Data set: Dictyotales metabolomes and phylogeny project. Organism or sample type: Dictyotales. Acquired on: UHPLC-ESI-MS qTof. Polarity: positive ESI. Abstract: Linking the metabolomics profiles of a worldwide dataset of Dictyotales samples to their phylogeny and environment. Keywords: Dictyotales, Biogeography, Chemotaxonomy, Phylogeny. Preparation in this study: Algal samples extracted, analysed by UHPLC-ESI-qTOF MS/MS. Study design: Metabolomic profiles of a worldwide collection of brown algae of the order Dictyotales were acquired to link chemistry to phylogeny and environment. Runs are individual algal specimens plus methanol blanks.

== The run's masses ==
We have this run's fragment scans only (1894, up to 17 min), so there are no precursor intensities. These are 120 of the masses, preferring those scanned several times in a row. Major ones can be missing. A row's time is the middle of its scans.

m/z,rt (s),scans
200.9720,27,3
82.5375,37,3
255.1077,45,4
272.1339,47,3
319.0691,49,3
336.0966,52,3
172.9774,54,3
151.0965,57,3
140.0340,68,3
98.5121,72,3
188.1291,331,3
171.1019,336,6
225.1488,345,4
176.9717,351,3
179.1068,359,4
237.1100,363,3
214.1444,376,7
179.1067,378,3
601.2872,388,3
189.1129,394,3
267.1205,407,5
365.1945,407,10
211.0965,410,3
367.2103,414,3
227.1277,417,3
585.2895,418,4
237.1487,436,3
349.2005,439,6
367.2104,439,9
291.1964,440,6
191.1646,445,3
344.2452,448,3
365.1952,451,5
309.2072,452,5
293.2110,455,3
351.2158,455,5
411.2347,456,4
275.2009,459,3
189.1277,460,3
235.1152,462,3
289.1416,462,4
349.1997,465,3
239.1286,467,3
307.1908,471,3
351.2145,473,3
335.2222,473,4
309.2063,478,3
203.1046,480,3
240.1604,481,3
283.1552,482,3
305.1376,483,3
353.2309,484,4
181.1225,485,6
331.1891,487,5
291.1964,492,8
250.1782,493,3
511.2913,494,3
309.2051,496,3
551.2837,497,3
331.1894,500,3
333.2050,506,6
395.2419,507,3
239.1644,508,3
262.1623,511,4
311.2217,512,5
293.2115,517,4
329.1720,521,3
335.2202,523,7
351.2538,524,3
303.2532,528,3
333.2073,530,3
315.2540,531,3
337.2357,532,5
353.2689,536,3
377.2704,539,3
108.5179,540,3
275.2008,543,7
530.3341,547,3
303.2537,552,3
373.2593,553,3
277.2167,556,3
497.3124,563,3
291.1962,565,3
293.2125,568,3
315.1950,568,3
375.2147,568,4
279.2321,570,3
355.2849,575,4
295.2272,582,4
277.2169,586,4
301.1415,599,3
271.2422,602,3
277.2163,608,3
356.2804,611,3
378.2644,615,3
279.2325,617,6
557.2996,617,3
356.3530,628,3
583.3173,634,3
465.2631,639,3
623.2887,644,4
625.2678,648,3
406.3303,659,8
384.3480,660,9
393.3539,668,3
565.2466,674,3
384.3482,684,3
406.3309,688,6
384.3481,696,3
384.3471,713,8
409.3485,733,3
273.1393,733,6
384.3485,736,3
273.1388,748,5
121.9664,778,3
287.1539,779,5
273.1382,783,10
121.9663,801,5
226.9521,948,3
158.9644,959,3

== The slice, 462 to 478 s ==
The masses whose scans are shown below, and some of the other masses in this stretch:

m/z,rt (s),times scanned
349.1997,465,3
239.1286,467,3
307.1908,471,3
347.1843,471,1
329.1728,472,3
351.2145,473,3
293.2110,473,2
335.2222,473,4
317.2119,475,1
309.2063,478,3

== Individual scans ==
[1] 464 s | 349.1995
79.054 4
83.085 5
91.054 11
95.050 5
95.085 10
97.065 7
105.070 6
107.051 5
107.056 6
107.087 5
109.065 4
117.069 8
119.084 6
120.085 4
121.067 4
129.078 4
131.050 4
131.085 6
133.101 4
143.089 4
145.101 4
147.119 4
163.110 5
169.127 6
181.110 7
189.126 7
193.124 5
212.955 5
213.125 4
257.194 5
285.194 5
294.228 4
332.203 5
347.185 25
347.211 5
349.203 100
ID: Ion formula probably C20H29O5+.

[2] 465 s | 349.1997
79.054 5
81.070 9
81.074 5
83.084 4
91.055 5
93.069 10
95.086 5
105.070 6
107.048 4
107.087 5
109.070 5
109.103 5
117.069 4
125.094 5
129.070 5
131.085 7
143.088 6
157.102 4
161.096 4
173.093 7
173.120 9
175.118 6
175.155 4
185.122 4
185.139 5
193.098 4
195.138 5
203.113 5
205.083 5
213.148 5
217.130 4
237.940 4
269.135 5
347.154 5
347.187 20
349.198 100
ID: Small ions: 173.093 C7H13N2O3+, 157.102 C12H13+, 131.085 C10H11+, 129.070 C10H9+, 105.070 C8H9+, 95.086 C7H11+, 81.070 C6H9+. No formula scored well. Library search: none.

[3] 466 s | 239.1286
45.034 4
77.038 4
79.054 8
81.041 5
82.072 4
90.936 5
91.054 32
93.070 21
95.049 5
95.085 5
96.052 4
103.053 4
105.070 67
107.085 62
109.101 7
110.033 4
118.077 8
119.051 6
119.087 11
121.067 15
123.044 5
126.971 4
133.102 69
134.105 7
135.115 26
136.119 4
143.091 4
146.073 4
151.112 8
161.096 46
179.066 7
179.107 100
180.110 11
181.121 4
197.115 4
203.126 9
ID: Likely formula C13H18O4 ([M+H]+, ion C13H19O4+).
Annotated peaks: m/z 179.107 C11H15O2+ (C2H4O2 lost); m/z 161.096 C11H13O+ (C2H6O3 lost); m/z 151.112 C10H15O+ (C3H4O3 lost); m/z 133.102 C10H13+; m/z 123.044 C7H7O2+; m/z 109.101 C8H13+; m/z 107.085 C8H11+; m/z 105.070 C8H9+; m/z 95.085 C7H11+; m/z 95.049 C6H7O+; m/z 93.070 C7H9+; m/z 91.054 C7H7+; m/z 79.054 C6H7+
Ranked candidates for C13H18O4 [M+H]+: CC(=O)OC1CC(C)(C)C2=CC(=O)OC2(C)C1 (in silico) 17%; CC(=O)OC1CCC2(C)OC(=O)C=C2C1(C)C 8%; not listed 75%

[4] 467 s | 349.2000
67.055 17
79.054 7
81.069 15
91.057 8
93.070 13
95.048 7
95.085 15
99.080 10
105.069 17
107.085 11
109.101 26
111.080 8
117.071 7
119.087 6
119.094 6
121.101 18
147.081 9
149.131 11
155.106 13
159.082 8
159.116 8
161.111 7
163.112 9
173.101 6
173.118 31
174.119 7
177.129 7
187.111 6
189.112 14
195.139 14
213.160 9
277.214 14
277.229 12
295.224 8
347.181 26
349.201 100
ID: The ion is C20H29O5+.
Annotated peaks: m/z 349.201 C20H29O5+ (precursor); m/z 189.112 C9H17O4+; m/z 187.111 C13H15O+; m/z 177.129 C12H17O+; m/z 173.118 C9H17O3+; m/z 163.112 C11H15O+; m/z 155.106 C9H15O2+; m/z 147.081 C10H11O+; m/z 121.101 C9H13+; m/z 117.071 C9H9+; m/z 111.080 C7H11O+; m/z 109.101 C8H13+; m/z 99.080 C6H11O+; m/z 95.085 C7H11+; m/z 95.048 C6H7O+; m/z 93.070 C7H9+; m/z 81.069 C6H9+; m/z 79.054 C6H7+; m/z 67.055 C5H7+

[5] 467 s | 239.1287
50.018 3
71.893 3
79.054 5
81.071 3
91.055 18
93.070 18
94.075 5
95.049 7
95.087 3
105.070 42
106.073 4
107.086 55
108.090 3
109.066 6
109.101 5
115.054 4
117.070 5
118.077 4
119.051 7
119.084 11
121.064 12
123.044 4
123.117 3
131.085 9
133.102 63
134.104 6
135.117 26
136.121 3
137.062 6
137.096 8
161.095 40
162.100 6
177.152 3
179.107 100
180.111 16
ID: Likely formula C13H18O4 ([M+H]+, ion C13H19O4+).
Annotated peaks: m/z 179.107 C11H15O2+ (C2H4O2 lost); m/z 137.096 C9H13O+; m/z 135.117 C10H15+; m/z 133.102 C10H13+; m/z 131.085 C10H11+; m/z 123.044 C7H7O2+; m/z 117.070 C9H9+; m/z 115.054 C9H7+; m/z 109.101 C8H13+; m/z 109.066 C7H9O+; m/z 107.086 C8H11+; m/z 105.070 C8H9+; m/z 95.049 C6H7O+; m/z 93.070 C7H9+; m/z 91.055 C7H7+; m/z 79.054 C6H7+
Ranked candidates for C13H18O4 [M+H]+: CC(=O)OC1CC(C)(C)C2=CC(=O)OC2(C)C1 (in silico) 17%; CC(=O)OC1CCC2(C)OC(=O)C=C2C1(C)C 8%; not listed 75%

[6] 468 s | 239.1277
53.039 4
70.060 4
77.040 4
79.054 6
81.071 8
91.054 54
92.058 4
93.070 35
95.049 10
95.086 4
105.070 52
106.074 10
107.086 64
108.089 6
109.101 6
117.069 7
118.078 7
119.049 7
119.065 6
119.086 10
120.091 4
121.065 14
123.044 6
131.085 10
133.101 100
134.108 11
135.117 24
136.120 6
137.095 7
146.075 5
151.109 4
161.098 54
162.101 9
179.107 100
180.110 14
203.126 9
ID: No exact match. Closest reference: Loliolide, CC1(C)CC(O)CC2(C)OC(=O)C=C12 ([M+H]+ 197.1172), shifted by +42.0106 (+C2H2O). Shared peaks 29, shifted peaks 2. That gives C13H18O4 ([M+H]+). Reads as an acetyl group added. The formula is firmer than the structure.
Annotated peaks: m/z 179.107 C11H15O2+ (C2H4O2 lost); m/z 135.117 C10H15+; m/z 133.101 C10H13+; m/z 131.085 C10H11+; m/z 123.044 C7H7O2+; m/z 121.065 C8H9O+; m/z 119.086 C9H11+; m/z 119.049 C8H7O+; m/z 117.069 C9H9+; m/z 109.101 C8H13+; m/z 107.086 C8H11+; m/z 105.070 C8H9+; m/z 95.086 C7H11+; m/z 95.049 C6H7O+; m/z 93.070 C7H9+; m/z 91.054 C7H7+; m/z 81.071 C6H9+; m/z 79.054 C6H7+

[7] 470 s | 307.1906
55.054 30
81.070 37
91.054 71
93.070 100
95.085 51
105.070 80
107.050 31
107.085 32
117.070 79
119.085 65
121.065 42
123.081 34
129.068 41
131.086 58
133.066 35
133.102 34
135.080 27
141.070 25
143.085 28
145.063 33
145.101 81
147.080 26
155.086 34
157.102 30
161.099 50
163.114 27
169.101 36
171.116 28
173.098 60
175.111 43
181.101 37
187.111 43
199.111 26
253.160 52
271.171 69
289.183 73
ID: The ion is C18H27O4+.
Annotated peaks: m/z 253.160 C18H21O+ (3 H2O lost); m/z 187.111 C13H15O+; m/z 175.111 C12H15O+; m/z 171.116 C13H15+; m/z 157.102 C12H13+; m/z 155.086 C12H11+; m/z 147.080 C10H11O+; m/z 145.101 C11H13+; m/z 143.085 C11H11+; m/z 141.070 C11H9+; m/z 135.080 C9H11O+; m/z 133.102 C10H13+; m/z 133.066 C9H9O+; m/z 131.086 C10H11+; m/z 123.081 C8H11O+; m/z 121.065 C8H9O+; m/z 119.085 C9H11+; m/z 117.070 C9H9+; m/z 107.085 C8H11+; m/z 105.070 C8H9+; m/z 95.085 C7H11+; m/z 93.070 C7H9+; m/z 91.054 C7H7+; m/z 81.070 C6H9+; m/z 55.054 C4H7+
Ranked candidates for C18H26O4 [M+H]+: CCC1=C(C=CC(O)CC=CCCCCC(=O)O)C(=O)CC1 5%; CCC(O)C=CC1C=CC(=O)C1CC=CCCCCC(=O)O 4%; CCC1C(=O)C=CC1C=CC(O)CC=CCCCCC(=O)O 3%; not listed 88%

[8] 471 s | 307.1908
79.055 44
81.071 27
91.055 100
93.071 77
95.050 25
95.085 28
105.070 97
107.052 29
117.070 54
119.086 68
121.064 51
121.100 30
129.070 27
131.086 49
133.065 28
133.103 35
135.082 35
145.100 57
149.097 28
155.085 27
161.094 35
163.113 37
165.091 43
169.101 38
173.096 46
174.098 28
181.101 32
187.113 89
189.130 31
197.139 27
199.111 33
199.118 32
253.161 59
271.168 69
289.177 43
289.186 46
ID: The ion is C18H27O4+.
Annotated peaks: m/z 187.113 C13H15O+; m/z 173.096 C12H13O+; m/z 165.091 C10H13O2+; m/z 155.085 C12H11+; m/z 149.097 C10H13O+; m/z 135.082 C9H11O+; m/z 133.065 C9H9O+; m/z 131.086 C10H11+; m/z 129.070 C10H9+; m/z 119.086 C9H11+; m/z 117.070 C9H9+; m/z 105.070 C8H9+; m/z 95.085 C7H11+; m/z 95.050 C6H7O+; m/z 93.071 C7H9+; m/z 91.055 C7H7+; m/z 81.071 C6H9+; m/z 79.055 C6H7+

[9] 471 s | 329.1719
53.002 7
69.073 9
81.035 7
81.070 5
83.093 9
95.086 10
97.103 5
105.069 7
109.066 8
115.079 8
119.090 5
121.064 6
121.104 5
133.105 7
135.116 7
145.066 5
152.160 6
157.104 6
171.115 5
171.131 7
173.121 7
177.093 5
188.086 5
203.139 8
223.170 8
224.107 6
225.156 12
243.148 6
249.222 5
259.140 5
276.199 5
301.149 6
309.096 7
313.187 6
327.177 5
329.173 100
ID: Ion formula probably C18H26NaO4+.

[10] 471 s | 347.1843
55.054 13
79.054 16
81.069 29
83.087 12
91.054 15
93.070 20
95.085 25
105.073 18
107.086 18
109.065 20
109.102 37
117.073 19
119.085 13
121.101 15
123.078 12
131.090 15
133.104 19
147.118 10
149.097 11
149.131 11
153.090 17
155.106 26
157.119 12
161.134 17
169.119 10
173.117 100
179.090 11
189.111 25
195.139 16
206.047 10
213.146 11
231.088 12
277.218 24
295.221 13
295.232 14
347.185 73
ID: Ion formula probably C18H28NaO5+.
Annotated peaks: m/z 347.185 C18H28NaO5+ (precursor); m/z 213.146 C10H22NaO3+; m/z 195.139 C12H19O2+; m/z 173.117 C9H17O3+; m/z 155.106 C9H15O2+; m/z 153.090 C9H13O2+; m/z 147.118 C11H15+; m/z 123.078 C6H12NaO+; m/z 121.101 C9H13+; m/z 119.085 C9H11+; m/z 109.102 C8H13+; m/z 109.065 C7H9O+; m/z 107.086 C8H11+; m/z 95.085 C7H11+; m/z 93.070 C7H9+; m/z 91.054 C7H7+; m/z 81.069 C6H9+; m/z 79.054 C6H7+; m/z 55.054 C4H7+

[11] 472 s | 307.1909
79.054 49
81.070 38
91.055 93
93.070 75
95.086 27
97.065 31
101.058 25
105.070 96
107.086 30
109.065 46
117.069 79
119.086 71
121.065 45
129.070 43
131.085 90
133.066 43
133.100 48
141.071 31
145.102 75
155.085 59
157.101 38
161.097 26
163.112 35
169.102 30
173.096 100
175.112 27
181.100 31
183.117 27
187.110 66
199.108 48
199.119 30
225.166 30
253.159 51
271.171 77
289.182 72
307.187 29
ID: The ion is C18H27O4+.
Annotated peaks: m/z 271.171 C18H23O2+ (2 H2O lost); m/z 253.159 C18H21O+ (3 H2O lost); m/z 175.112 C12H15O+; m/z 173.096 C12H13O+; m/z 163.112 C11H15O+; m/z 161.097 C11H13O+; m/z 157.101 C12H13+; m/z 155.085 C12H11+; m/z 145.102 C11H13+; m/z 141.071 C11H9+; m/z 133.066 C9H9O+; m/z 131.085 C10H11+; m/z 129.070 C10H9+; m/z 121.065 C8H9O+; m/z 119.086 C9H11+; m/z 117.069 C9H9+; m/z 109.065 C7H9O+; m/z 107.086 C8H11+; m/z 105.070 C8H9+; m/z 97.065 C6H9O+; m/z 95.086 C7H11+; m/z 93.070 C7H9+; m/z 91.055 C7H7+; m/z 81.070 C6H9+; m/z 79.054 C6H7+
Ranked candidates: CCC1C=CC(=O)C1C=CC(O)CC=CCCCCC(=O)O as [M+H]+ 5%; CCC(O)C=CC1C(O)CC(=O)C1CC=CCCCCC(=O)O as [M+H-H2O]+ 4%; CCC1C(=O)C=CC1C=CC(O)CC=CCCCCC(=O)O as [M+H]+ 4%; not listed 87%

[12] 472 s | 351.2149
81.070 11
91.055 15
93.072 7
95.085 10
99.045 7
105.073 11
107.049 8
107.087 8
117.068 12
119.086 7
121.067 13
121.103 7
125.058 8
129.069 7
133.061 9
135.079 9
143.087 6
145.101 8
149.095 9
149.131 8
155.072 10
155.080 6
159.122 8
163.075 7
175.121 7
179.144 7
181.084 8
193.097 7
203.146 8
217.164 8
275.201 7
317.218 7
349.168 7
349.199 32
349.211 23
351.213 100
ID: Small ions: 145.101 C11H13+, 119.086 C9H11+, 91.055 C7H7+, 81.070 C6H9+. No formula scored well. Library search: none.

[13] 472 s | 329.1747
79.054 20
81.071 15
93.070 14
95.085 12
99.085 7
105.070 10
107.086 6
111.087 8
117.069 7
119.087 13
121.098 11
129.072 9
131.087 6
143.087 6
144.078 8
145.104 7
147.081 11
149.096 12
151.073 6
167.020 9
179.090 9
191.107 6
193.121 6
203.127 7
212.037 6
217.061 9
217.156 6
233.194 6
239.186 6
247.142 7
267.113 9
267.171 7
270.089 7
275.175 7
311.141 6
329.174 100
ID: The ion is C20H25O4+.

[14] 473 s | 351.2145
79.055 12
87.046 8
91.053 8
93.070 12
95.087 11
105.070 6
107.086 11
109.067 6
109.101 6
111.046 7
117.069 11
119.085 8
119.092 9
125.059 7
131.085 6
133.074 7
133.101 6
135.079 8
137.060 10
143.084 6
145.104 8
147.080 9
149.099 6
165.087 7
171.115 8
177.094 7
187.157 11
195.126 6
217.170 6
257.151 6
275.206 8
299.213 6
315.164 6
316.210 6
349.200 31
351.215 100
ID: Ion formula probably C18H32NaO5+. The call may need more than this one scan.

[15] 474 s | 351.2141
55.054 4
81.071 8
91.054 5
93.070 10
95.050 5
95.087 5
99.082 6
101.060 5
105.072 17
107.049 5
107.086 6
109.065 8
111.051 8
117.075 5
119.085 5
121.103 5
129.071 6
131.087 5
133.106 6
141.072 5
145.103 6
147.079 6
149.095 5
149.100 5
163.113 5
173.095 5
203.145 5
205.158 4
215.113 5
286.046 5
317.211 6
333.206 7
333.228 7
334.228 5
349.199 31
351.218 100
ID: Precursor loses C6H10O4 to 205.158. Small ions: 129.071 C10H9+, 107.086 C8H11+, 107.049 C7H7O+, 101.060 C5H9O2+, 95.050 C6H7O+, 93.070 C7H9+, 91.054 C7H7+, 81.071 C6H9+, 55.054 C4H7+. No formula scored well. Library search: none.

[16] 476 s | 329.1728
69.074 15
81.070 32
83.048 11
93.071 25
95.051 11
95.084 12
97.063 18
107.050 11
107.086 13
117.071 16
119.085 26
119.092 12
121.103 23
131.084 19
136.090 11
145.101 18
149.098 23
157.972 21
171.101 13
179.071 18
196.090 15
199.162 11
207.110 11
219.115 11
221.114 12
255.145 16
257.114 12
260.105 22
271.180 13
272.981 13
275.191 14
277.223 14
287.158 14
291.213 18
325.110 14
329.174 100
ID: Ion formula probably C18H26NaO4+.

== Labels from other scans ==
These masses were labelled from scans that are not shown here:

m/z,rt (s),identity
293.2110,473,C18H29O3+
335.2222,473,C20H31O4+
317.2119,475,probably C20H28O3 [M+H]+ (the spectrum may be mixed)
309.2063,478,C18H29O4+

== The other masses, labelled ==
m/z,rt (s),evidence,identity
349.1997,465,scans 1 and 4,tentatively C20H29O5+
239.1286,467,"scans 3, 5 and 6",probably C13H18O4 [M+H]+
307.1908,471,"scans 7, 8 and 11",C18H27O4+
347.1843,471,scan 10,tentatively C18H28NaO5+
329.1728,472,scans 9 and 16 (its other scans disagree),tentatively C18H26NaO4+
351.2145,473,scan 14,tentatively C18H32NaO5+